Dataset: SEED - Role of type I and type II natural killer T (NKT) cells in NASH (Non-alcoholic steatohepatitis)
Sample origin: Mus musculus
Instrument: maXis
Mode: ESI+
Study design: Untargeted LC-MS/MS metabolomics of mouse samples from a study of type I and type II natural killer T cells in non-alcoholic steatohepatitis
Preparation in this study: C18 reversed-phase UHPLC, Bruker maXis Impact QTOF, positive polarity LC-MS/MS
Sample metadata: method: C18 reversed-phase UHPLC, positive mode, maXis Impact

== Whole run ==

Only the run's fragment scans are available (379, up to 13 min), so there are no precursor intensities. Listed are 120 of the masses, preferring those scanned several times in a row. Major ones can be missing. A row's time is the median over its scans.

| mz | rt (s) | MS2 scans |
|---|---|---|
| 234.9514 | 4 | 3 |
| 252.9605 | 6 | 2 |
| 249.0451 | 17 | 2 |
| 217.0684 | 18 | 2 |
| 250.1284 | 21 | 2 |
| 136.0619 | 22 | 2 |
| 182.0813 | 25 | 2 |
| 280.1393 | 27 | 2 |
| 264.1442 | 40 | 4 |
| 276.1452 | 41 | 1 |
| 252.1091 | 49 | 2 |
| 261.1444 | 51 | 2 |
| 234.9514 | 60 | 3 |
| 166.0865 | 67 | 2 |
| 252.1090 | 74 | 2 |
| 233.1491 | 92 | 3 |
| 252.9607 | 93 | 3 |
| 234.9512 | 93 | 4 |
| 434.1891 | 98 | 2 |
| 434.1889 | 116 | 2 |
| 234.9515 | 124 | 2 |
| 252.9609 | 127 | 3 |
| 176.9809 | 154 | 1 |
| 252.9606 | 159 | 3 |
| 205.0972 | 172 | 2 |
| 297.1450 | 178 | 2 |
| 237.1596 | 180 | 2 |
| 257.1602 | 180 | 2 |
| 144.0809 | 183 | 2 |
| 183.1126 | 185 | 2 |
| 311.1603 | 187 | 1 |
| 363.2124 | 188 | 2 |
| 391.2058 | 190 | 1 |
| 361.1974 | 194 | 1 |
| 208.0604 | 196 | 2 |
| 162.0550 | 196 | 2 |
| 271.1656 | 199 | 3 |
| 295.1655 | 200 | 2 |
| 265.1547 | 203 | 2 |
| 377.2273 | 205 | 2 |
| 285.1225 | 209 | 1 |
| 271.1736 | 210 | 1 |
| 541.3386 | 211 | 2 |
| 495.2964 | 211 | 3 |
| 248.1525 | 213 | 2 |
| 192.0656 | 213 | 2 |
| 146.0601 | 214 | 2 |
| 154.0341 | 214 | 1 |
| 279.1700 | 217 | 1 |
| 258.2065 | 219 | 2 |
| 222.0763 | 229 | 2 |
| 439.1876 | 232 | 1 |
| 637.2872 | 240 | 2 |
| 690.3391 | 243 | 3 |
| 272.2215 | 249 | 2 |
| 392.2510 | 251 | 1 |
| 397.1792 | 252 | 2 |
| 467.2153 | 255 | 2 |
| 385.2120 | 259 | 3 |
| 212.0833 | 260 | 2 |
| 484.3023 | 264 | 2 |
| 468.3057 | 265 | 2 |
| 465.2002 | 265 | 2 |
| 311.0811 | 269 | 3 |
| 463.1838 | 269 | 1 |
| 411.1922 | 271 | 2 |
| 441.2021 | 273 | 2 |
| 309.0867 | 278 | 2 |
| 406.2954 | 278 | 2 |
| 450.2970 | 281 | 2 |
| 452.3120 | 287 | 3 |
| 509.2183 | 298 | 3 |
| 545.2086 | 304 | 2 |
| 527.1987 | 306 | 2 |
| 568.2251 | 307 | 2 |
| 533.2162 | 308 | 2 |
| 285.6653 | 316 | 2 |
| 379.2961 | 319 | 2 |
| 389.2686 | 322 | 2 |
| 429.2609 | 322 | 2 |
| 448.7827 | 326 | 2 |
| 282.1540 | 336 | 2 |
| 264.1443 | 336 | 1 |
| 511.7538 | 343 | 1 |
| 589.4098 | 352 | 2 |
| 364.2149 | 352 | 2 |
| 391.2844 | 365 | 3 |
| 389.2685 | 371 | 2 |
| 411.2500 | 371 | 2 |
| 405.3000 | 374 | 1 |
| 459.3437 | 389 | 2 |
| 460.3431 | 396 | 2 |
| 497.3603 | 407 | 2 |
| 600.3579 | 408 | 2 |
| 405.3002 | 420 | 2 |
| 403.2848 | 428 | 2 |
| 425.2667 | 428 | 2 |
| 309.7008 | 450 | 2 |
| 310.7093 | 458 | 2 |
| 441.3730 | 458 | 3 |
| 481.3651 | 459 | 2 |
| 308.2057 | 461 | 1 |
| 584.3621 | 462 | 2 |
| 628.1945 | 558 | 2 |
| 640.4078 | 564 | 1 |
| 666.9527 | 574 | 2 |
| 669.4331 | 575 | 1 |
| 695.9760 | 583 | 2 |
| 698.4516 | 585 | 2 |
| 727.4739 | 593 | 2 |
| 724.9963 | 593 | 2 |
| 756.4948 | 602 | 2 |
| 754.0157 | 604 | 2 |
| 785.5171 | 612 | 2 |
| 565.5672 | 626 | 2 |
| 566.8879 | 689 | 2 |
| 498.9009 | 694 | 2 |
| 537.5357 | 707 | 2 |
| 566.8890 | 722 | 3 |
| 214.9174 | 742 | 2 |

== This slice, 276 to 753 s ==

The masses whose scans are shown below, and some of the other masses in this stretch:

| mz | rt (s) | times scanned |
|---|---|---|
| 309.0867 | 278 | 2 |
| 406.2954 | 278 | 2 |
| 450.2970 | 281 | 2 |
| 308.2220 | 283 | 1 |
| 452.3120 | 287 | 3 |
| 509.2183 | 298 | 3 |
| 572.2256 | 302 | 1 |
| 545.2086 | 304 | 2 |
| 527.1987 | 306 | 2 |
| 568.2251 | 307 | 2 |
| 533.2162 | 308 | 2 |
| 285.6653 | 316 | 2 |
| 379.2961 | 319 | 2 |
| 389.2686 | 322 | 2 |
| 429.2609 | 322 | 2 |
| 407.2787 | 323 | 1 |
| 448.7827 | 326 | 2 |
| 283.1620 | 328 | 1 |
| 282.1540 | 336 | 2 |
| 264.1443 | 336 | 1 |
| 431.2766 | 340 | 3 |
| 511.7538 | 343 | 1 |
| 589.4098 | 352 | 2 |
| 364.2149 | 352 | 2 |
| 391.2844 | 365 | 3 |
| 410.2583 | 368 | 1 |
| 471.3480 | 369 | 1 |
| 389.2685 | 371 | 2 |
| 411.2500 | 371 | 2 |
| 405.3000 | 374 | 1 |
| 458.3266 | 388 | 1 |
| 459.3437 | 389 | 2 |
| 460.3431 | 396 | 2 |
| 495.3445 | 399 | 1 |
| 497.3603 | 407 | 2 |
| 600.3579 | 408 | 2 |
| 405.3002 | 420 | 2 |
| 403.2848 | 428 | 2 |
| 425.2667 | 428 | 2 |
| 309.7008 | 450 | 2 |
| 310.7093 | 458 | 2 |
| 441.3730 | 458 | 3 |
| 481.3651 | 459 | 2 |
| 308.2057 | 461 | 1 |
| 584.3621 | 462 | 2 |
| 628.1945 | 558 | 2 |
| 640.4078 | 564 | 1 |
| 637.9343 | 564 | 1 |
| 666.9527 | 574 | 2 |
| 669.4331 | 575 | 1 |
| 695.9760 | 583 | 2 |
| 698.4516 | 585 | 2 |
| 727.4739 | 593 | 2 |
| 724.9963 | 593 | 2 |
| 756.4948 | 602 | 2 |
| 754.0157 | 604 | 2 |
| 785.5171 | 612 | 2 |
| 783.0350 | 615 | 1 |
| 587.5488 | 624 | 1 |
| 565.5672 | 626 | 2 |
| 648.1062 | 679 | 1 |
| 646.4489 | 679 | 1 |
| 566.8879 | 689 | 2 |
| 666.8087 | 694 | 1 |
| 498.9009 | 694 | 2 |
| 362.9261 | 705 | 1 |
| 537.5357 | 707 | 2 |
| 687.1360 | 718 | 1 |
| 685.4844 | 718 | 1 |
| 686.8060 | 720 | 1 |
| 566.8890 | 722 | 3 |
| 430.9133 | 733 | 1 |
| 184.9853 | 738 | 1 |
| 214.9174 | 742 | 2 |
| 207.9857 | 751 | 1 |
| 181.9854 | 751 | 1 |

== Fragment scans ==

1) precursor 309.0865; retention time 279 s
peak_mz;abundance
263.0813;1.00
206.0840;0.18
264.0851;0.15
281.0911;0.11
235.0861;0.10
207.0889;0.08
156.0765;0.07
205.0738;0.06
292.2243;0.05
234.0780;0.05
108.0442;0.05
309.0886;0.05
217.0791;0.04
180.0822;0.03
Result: [M+H]+ of C17H12N2O4, probably Flazin, O=C(O)c1cc2c([nH]c3ccccc32)c(-c2ccc(CO)o2)n1.
Possible structures for C17H12N2O4 [M+H]+ (probability):
- Flazin, O=C(O)c1cc2c([nH]c3ccccc32)c(-c2ccc(CO)o2)n1, p=80%
- other, p=20%
Annotated peaks:
- 309.0886 precursor
- 263.0813 C16H11N2O2+
- 235.0861 C15H11N2O+
- 206.0840 C14H10N2+•
- 108.0442 C6H6NO+

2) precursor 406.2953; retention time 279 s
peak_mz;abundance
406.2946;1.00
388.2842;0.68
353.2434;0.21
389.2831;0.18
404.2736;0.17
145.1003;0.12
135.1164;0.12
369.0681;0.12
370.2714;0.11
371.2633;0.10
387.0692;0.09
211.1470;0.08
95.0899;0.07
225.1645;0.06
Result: Ion formula probably C24H40NO4+.

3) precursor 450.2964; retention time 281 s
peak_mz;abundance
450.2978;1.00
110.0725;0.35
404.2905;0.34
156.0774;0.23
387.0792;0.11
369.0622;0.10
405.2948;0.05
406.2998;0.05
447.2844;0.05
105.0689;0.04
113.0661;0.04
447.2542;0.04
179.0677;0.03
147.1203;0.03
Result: Likely formula C24H39N3O5 ([M+H]+, ion C24H40N3O5+).
Annotated peaks:
- 450.2978 precursor
- 404.2905 C23H38N3O3+
- 156.0774 C6H10N3O2+

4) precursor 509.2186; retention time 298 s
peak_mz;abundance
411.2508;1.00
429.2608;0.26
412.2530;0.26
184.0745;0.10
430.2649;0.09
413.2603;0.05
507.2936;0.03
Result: Likely formula C24H38O8S ([M+Na]+, ion C24H38NaO8S+). A better scan would help confirm this.
Annotated peaks:
- 429.2608 C24H38NaO5+
- 411.2508 C24H36NaO4+

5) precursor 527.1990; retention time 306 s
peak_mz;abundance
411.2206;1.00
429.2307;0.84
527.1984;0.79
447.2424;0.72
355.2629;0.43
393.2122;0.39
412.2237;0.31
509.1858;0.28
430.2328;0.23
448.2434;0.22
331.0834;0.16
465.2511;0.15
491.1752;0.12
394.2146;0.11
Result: Mass differences fit SO3 to 447.2424. Tentative formulas, best first: C23H35N4O6S2+ 0.14.

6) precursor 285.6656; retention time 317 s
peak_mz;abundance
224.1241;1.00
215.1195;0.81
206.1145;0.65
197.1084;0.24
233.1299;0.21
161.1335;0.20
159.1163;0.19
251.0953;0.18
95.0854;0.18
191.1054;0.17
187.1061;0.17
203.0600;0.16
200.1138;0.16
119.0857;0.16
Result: Unknown.

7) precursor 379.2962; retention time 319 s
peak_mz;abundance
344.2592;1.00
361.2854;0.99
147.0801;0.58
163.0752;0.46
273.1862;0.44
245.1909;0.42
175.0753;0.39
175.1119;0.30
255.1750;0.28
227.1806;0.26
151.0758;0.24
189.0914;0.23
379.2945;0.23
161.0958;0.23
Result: Ion formula probably C22H39N2O3+.
Annotated peaks:
- 379.2945 precursor
- 361.2854 C22H37N2O2+
- 344.2592 C22H34NO2+
- 245.1909 C17H25O+
- 189.0914 C12H13O2+
- 175.1119 C12H15O+
- 175.0753 C11H11O2+
- 163.0752 C10H11O2+
- 161.0958 C11H13O+
- 151.0758 C9H11O2+
- 147.0801 C10H11O+

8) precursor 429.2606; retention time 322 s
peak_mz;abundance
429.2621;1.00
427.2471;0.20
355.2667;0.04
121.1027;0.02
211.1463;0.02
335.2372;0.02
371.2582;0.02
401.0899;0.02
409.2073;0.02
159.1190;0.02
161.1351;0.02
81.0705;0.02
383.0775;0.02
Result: The ion is C24H38NaO5+. A better scan would help confirm this.

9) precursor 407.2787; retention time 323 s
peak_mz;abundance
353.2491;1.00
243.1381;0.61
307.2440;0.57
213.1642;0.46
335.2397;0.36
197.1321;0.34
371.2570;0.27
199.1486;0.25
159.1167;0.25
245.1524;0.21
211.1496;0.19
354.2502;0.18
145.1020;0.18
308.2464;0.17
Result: [M+H]+ of C24H38O5, probably 3-alpha-7-beta-12-keto, CC(CCC(=O)O)C1CCC2C3C(O)CC4CC(O)CCC4(C)C3CC(=O)C12C.

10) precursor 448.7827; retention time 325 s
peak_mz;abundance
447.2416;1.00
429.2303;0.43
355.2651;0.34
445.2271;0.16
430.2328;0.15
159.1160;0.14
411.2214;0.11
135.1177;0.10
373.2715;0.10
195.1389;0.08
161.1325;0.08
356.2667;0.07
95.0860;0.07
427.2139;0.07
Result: Fragments with one fitting formula: 161.1325 C12H17+, 95.0860 C7H11+.

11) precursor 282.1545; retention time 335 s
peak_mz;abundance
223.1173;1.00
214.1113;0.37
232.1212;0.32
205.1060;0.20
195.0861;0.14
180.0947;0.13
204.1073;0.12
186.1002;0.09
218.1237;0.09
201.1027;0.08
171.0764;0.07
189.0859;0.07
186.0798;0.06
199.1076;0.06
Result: Ion formula probably C11H24NO7+. This ion alone may not settle the call.
Annotated peaks:
- 223.1173 C9H19O6+
- 195.0861 C7H15O6+

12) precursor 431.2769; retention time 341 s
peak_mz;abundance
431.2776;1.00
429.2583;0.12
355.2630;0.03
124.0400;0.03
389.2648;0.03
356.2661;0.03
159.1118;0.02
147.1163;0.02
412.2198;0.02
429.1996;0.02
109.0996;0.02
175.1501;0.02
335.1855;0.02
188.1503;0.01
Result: The ion is C24H40NaO5+.

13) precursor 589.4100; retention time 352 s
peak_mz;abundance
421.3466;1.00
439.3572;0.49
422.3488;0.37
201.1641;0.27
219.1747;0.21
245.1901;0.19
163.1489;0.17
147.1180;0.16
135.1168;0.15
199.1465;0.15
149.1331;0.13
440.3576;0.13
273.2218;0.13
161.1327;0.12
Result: Likely formula C35H56O7 ([M+H]+, ion C35H57O7+).
Annotated peaks:
- 439.3572 C30H47O2+
- 421.3466 C30H45O+
- 273.2218 C19H29O+
- 245.1901 C17H25O+
- 219.1747 C15H23O+
- 201.1641 C15H21+
- 163.1489 C12H19+
- 161.1327 C12H17+
- 149.1331 C11H17+
- 135.1168 C10H15+

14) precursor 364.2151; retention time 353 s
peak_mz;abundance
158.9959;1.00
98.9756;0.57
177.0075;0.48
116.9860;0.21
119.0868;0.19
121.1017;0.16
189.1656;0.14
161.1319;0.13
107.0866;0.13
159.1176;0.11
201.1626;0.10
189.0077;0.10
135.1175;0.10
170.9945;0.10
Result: Fragments with one fitting formula: 121.1017 C9H13+.

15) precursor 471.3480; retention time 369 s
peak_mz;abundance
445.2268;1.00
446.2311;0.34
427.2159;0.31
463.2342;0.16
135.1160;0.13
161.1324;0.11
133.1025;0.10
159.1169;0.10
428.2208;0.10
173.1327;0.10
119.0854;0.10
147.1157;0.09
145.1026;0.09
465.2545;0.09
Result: Fragments with one fitting formula: 173.1327 C13H17+, 161.1324 C12H17+, 159.1169 C12H15+, 119.0854 C9H11+.

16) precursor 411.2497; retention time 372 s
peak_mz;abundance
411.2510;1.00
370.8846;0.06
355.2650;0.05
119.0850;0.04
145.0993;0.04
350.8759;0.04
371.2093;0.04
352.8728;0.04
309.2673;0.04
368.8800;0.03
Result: The ion is C24H36NaO4+. A better scan would help confirm this.

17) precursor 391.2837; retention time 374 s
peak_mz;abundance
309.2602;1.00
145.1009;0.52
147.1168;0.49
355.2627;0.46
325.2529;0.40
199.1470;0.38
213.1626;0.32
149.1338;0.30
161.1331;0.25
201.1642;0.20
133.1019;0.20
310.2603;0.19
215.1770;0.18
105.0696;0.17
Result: Tentatively 12-Ketolithocholic acid, CC(CCC(=O)O)C1CCC2C3CCC4CC(O)CCC4(C)C3CC(=O)C12C (C24H38O4, [M+H]+). Class: Steroids and steroid derivatives.
Possible structures for C24H38O4 [M+H]+ (probability):
- 12-Ketolithocholic acid, CC(CCC(=O)O)C1CCC2C3CCC4CC(O)CCC4(C)C3CC(=O)C12C, p=55%
- CC(CC(O)C(=O)O)C1CCC2C3CCC4CCCCC4(C)C3CC(=O)C12C, p=5%
- 7beta-Hydroxy-12-oxo-5beta-cholan-24-oic Acid, CC(CCC(=O)O)C1CCC2C3C(O)CC4CCCCC4(C)C3CC(=O)C12C, p=4%
- other, p=36%
Annotated peaks:
- 355.2627 C24H35O2+
- 325.2529 C23H33O+
- 201.1642 C15H21+
- 161.1331 C12H17+
- 147.1168 C11H15+
- 145.1009 C11H13+
- 133.1019 C10H13+
- 105.0696 C8H9+

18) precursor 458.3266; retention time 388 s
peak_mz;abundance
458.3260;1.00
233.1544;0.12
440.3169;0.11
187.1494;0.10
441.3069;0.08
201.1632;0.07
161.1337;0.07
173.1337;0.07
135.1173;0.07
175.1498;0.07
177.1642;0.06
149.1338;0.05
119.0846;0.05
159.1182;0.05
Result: The ion is C28H44NO4+.

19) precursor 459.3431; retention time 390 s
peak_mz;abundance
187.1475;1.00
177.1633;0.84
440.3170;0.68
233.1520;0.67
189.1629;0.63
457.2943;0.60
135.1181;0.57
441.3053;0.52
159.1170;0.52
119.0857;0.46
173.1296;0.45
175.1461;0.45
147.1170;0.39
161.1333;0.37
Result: Ion formula probably C24H47N2O6+. This spectrum alone may not be enough to confirm it.
Annotated peaks:
- 189.1629 C14H21+
- 187.1475 C14H19+
- 177.1633 C13H21+
- 173.1296 C8H17N2O2+
- 161.1333 C12H17+
- 159.1170 C12H15+
- 147.1170 C11H15+
- 119.0857 C9H11+

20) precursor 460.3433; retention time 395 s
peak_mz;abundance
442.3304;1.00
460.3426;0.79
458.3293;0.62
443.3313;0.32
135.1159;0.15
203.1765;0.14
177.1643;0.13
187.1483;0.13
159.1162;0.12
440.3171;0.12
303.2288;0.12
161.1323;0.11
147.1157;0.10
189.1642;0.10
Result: Fragments with one fitting formula: 161.1323 C12H17+.

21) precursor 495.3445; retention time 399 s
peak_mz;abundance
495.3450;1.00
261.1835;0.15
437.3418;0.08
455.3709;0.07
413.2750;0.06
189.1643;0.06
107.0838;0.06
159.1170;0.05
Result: Ion formula probably C30H48NaO4+.
Possible structures for C30H48O4 [M+Na]+ (probability):
- Alisol B, CC(CC(O)C1OC1(C)C)C1=C2CC(O)C3C4(C)CCC(=O)C(C)(C)C4CCC3(C)C2(C)CC1, p=30%
- other, p=70%
Annotated peaks:
- 495.3450 precursor
- 437.3418 C30H45O2+
- 261.1835 C15H26NaO2+
- 189.1643 C14H21+
- 159.1170 C12H15+

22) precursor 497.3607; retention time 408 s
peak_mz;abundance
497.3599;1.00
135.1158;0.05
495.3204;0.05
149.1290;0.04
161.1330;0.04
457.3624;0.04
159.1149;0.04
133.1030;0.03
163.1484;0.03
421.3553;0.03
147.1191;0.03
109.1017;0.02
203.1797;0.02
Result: Ion formula probably C30H50NaO4+. A better scan would help confirm this.

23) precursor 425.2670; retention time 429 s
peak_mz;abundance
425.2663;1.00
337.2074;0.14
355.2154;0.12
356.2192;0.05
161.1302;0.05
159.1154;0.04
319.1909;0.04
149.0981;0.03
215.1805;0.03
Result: Ion formula probably C25H38NaO4+. A better scan would help confirm this.

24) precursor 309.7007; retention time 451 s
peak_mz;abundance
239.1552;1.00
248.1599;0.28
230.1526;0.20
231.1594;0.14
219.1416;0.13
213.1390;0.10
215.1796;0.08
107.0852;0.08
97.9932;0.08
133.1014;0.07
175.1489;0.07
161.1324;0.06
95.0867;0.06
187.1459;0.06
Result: Fragments with one fitting formula: 107.0852 C8H11+.

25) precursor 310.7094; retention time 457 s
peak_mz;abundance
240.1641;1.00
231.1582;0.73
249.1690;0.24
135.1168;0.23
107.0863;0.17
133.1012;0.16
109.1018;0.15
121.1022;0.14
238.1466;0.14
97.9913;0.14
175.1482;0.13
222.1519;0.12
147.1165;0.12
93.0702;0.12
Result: Fragments with one fitting formula: 93.0702 C7H9+.

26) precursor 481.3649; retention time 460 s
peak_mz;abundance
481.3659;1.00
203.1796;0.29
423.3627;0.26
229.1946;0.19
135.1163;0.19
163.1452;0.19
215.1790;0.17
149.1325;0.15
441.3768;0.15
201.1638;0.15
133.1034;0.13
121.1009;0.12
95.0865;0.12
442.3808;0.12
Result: Likely formula C30H50O3 ([M+Na]+, ion C30H50NaO3+).
Annotated peaks:
- 481.3659 precursor
- 423.3627 C30H47O+
- 229.1946 C17H25+
- 215.1790 C16H23+
- 203.1796 C15H23+
- 201.1638 C15H21+
- 149.1325 C11H17+
- 135.1163 C10H15+
- 121.1009 C9H13+
- 95.0865 C7H11+

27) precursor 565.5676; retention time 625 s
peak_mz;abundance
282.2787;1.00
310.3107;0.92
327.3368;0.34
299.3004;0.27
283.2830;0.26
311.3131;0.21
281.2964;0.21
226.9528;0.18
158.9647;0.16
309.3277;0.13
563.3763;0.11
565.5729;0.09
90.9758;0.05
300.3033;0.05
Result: Likely N-[2-(hexadecanoylamino)ethyl]octadecanamide, CCCCCCCCCCCCCCCCCC(=O)NCCNC(=O)CCCCCCCCCCCCCCC or a close isomer (C36H72N2O2, [M+H]+).
Annotated peaks:
- 565.5729 precursor
- 327.3368 C20H43N2O+
- 310.3107 C20H40NO+
- 282.2787 C18H36NO+

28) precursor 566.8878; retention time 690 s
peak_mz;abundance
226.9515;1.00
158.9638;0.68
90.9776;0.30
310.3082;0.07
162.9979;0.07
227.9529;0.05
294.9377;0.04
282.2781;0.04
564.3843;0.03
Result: Likely salt cluster ion.

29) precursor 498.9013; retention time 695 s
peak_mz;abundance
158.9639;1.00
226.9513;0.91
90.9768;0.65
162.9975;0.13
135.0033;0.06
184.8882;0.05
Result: Likely salt cluster ion.

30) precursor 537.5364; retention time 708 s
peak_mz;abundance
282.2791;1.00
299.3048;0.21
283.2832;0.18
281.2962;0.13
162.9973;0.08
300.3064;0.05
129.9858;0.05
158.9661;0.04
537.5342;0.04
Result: [M+H]+ of C34H68N2O2; a weak lead is N-[2-(hexadecanoylamino)ethyl]hexadecanamide, CCCCCCCCCCCCCCCC(=O)NCCNC(=O)CCCCCCCCCCCCCCC or something close to it. A better scan would help confirm this.
Annotated peaks:
- 537.5342 precursor
- 282.2791 C18H36NO+
- 281.2962 C18H37N2+

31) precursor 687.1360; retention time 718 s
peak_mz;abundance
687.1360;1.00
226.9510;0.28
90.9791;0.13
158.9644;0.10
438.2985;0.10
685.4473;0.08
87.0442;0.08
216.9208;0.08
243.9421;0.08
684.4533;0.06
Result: Likely inorganic or metal-containing ion.

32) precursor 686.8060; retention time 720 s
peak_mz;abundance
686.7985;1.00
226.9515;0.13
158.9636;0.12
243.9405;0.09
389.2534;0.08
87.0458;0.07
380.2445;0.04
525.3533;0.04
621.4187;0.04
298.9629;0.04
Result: Likely inorganic or metal-containing ion.

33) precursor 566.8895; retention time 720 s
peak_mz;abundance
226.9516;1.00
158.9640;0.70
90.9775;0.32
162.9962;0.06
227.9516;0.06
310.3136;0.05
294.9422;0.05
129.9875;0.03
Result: Likely salt cluster ion.

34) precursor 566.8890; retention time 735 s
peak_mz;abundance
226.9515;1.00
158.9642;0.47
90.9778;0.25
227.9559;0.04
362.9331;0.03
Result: Likely salt cluster ion.

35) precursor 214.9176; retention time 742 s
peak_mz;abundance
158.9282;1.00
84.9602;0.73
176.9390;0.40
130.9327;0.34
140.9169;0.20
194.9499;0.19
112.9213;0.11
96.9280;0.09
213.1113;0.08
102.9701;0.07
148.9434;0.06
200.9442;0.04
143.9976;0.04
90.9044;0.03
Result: Likely inorganic or metal-containing ion.

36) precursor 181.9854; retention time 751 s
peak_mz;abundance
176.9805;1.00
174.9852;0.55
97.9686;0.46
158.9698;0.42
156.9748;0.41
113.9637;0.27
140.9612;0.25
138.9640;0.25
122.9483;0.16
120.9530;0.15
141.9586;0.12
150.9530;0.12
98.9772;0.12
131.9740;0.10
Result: Likely inorganic or metal-containing ion.

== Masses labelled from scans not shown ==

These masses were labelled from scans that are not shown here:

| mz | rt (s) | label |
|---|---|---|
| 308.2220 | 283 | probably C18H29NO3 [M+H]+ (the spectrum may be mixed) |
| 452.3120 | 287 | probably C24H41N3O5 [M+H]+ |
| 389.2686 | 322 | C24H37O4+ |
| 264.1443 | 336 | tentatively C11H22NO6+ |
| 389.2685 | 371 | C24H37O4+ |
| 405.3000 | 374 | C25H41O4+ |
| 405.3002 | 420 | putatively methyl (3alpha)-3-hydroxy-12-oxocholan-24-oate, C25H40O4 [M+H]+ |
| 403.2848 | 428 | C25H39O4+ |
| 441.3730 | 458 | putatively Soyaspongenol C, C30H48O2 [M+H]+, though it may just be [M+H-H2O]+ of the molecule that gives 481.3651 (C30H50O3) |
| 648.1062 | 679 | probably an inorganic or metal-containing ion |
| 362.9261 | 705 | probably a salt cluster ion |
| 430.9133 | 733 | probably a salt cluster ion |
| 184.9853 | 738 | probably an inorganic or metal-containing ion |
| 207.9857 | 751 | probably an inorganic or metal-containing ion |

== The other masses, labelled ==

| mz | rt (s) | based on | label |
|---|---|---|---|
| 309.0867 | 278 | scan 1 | likely Flazin, C17H12N2O4 [M+H]+ |
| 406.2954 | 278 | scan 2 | tentatively C24H40NO4+ |
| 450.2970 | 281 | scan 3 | probably C24H39N3O5 [M+H]+ |
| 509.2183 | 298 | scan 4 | probably C24H38O8S [M+Na]+ |
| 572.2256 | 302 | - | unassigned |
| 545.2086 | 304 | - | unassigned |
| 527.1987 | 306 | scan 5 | unassigned |
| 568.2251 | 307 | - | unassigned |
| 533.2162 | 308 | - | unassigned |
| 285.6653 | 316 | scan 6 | unassigned |
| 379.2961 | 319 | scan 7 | tentatively C22H39N2O3+ |
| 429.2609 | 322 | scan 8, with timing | probably [M+Na]+ of the molecule that gives 407.2787 (likely 3-alpha-7-beta-12-keto) |
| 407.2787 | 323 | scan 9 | likely 3-alpha-7-beta-12-keto, C24H38O5 [M+H]+ |
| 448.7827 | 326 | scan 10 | unassigned |
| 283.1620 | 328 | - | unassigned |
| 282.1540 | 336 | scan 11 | tentatively C11H24NO7+ |
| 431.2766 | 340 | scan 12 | probably C24H40NaO5+ |
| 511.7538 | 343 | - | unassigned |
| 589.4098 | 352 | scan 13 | probably C35H56O7 [M+H]+ |
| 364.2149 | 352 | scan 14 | unassigned |
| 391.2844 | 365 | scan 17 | tentatively 12-Ketolithocholic acid, C24H38O4 [M+H]+ |
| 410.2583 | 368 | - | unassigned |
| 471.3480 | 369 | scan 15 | unassigned |
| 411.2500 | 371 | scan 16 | probably C24H36NaO4+ |
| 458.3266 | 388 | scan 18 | probably C28H44NO4+ |
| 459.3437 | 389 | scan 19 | tentatively C24H47N2O6+ |
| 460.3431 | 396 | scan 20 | unassigned |
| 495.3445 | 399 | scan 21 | tentatively C30H48NaO4+ |
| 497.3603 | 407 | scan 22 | tentatively C30H50NaO4+ |
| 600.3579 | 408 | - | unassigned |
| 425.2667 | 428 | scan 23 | tentatively C25H38NaO4+ |
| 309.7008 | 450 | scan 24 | unassigned |
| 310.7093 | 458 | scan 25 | unassigned |
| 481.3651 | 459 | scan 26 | probably C30H50O3 [M+Na]+ |
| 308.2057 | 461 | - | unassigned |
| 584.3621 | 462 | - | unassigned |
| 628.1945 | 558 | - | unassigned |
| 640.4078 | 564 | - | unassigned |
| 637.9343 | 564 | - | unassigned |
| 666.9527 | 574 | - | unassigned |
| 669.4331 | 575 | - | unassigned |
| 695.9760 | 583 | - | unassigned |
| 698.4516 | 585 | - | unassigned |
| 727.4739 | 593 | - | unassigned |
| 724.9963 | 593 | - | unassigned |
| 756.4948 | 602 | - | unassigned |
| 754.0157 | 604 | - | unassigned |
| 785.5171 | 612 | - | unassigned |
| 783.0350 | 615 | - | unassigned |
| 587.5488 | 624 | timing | probably [M+Na]+ of the molecule that gives 565.5672 (likely N-[2-(hexadecanoylamino)ethyl]octadecanamide or an isomer), usually a lab contaminant |
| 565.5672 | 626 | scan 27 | likely N-[2-(hexadecanoylamino)ethyl]octadecanamide or an isomer, C36H72N2O2 [M+H]+, usually a lab contaminant |
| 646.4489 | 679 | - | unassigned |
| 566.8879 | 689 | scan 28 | probably a salt cluster ion |
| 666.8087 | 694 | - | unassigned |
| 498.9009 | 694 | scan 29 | probably a salt cluster ion |
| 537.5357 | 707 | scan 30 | tentatively N-[2-(hexadecanoylamino)ethyl]hexadecanamide or an isomer, C34H68N2O2 [M+H]+, usually a lab contaminant |
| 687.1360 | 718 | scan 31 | probably an inorganic or metal-containing ion |
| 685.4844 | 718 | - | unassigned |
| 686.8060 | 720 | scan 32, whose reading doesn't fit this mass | unassigned |
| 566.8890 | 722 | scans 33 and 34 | probably a salt cluster ion |
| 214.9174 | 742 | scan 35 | probably an inorganic or metal-containing ion |
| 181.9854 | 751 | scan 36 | probably an inorganic or metal-containing ion |

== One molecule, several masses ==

- At 323 s, 2 masses probably come from one molecule, likely 3-alpha-7-beta-12-keto (C24H38O5): 407.2787 [M+H]+ and 429.2609 [M+Na]+.
- At 626 s, 2 masses probably come from one molecule, likely N-[2-(hexadecanoylamino)ethyl]octadecanamide or an isomer (C36H72N2O2), usually a lab contaminant: 565.5672 [M+H]+ and 587.5488 [M+Na]+.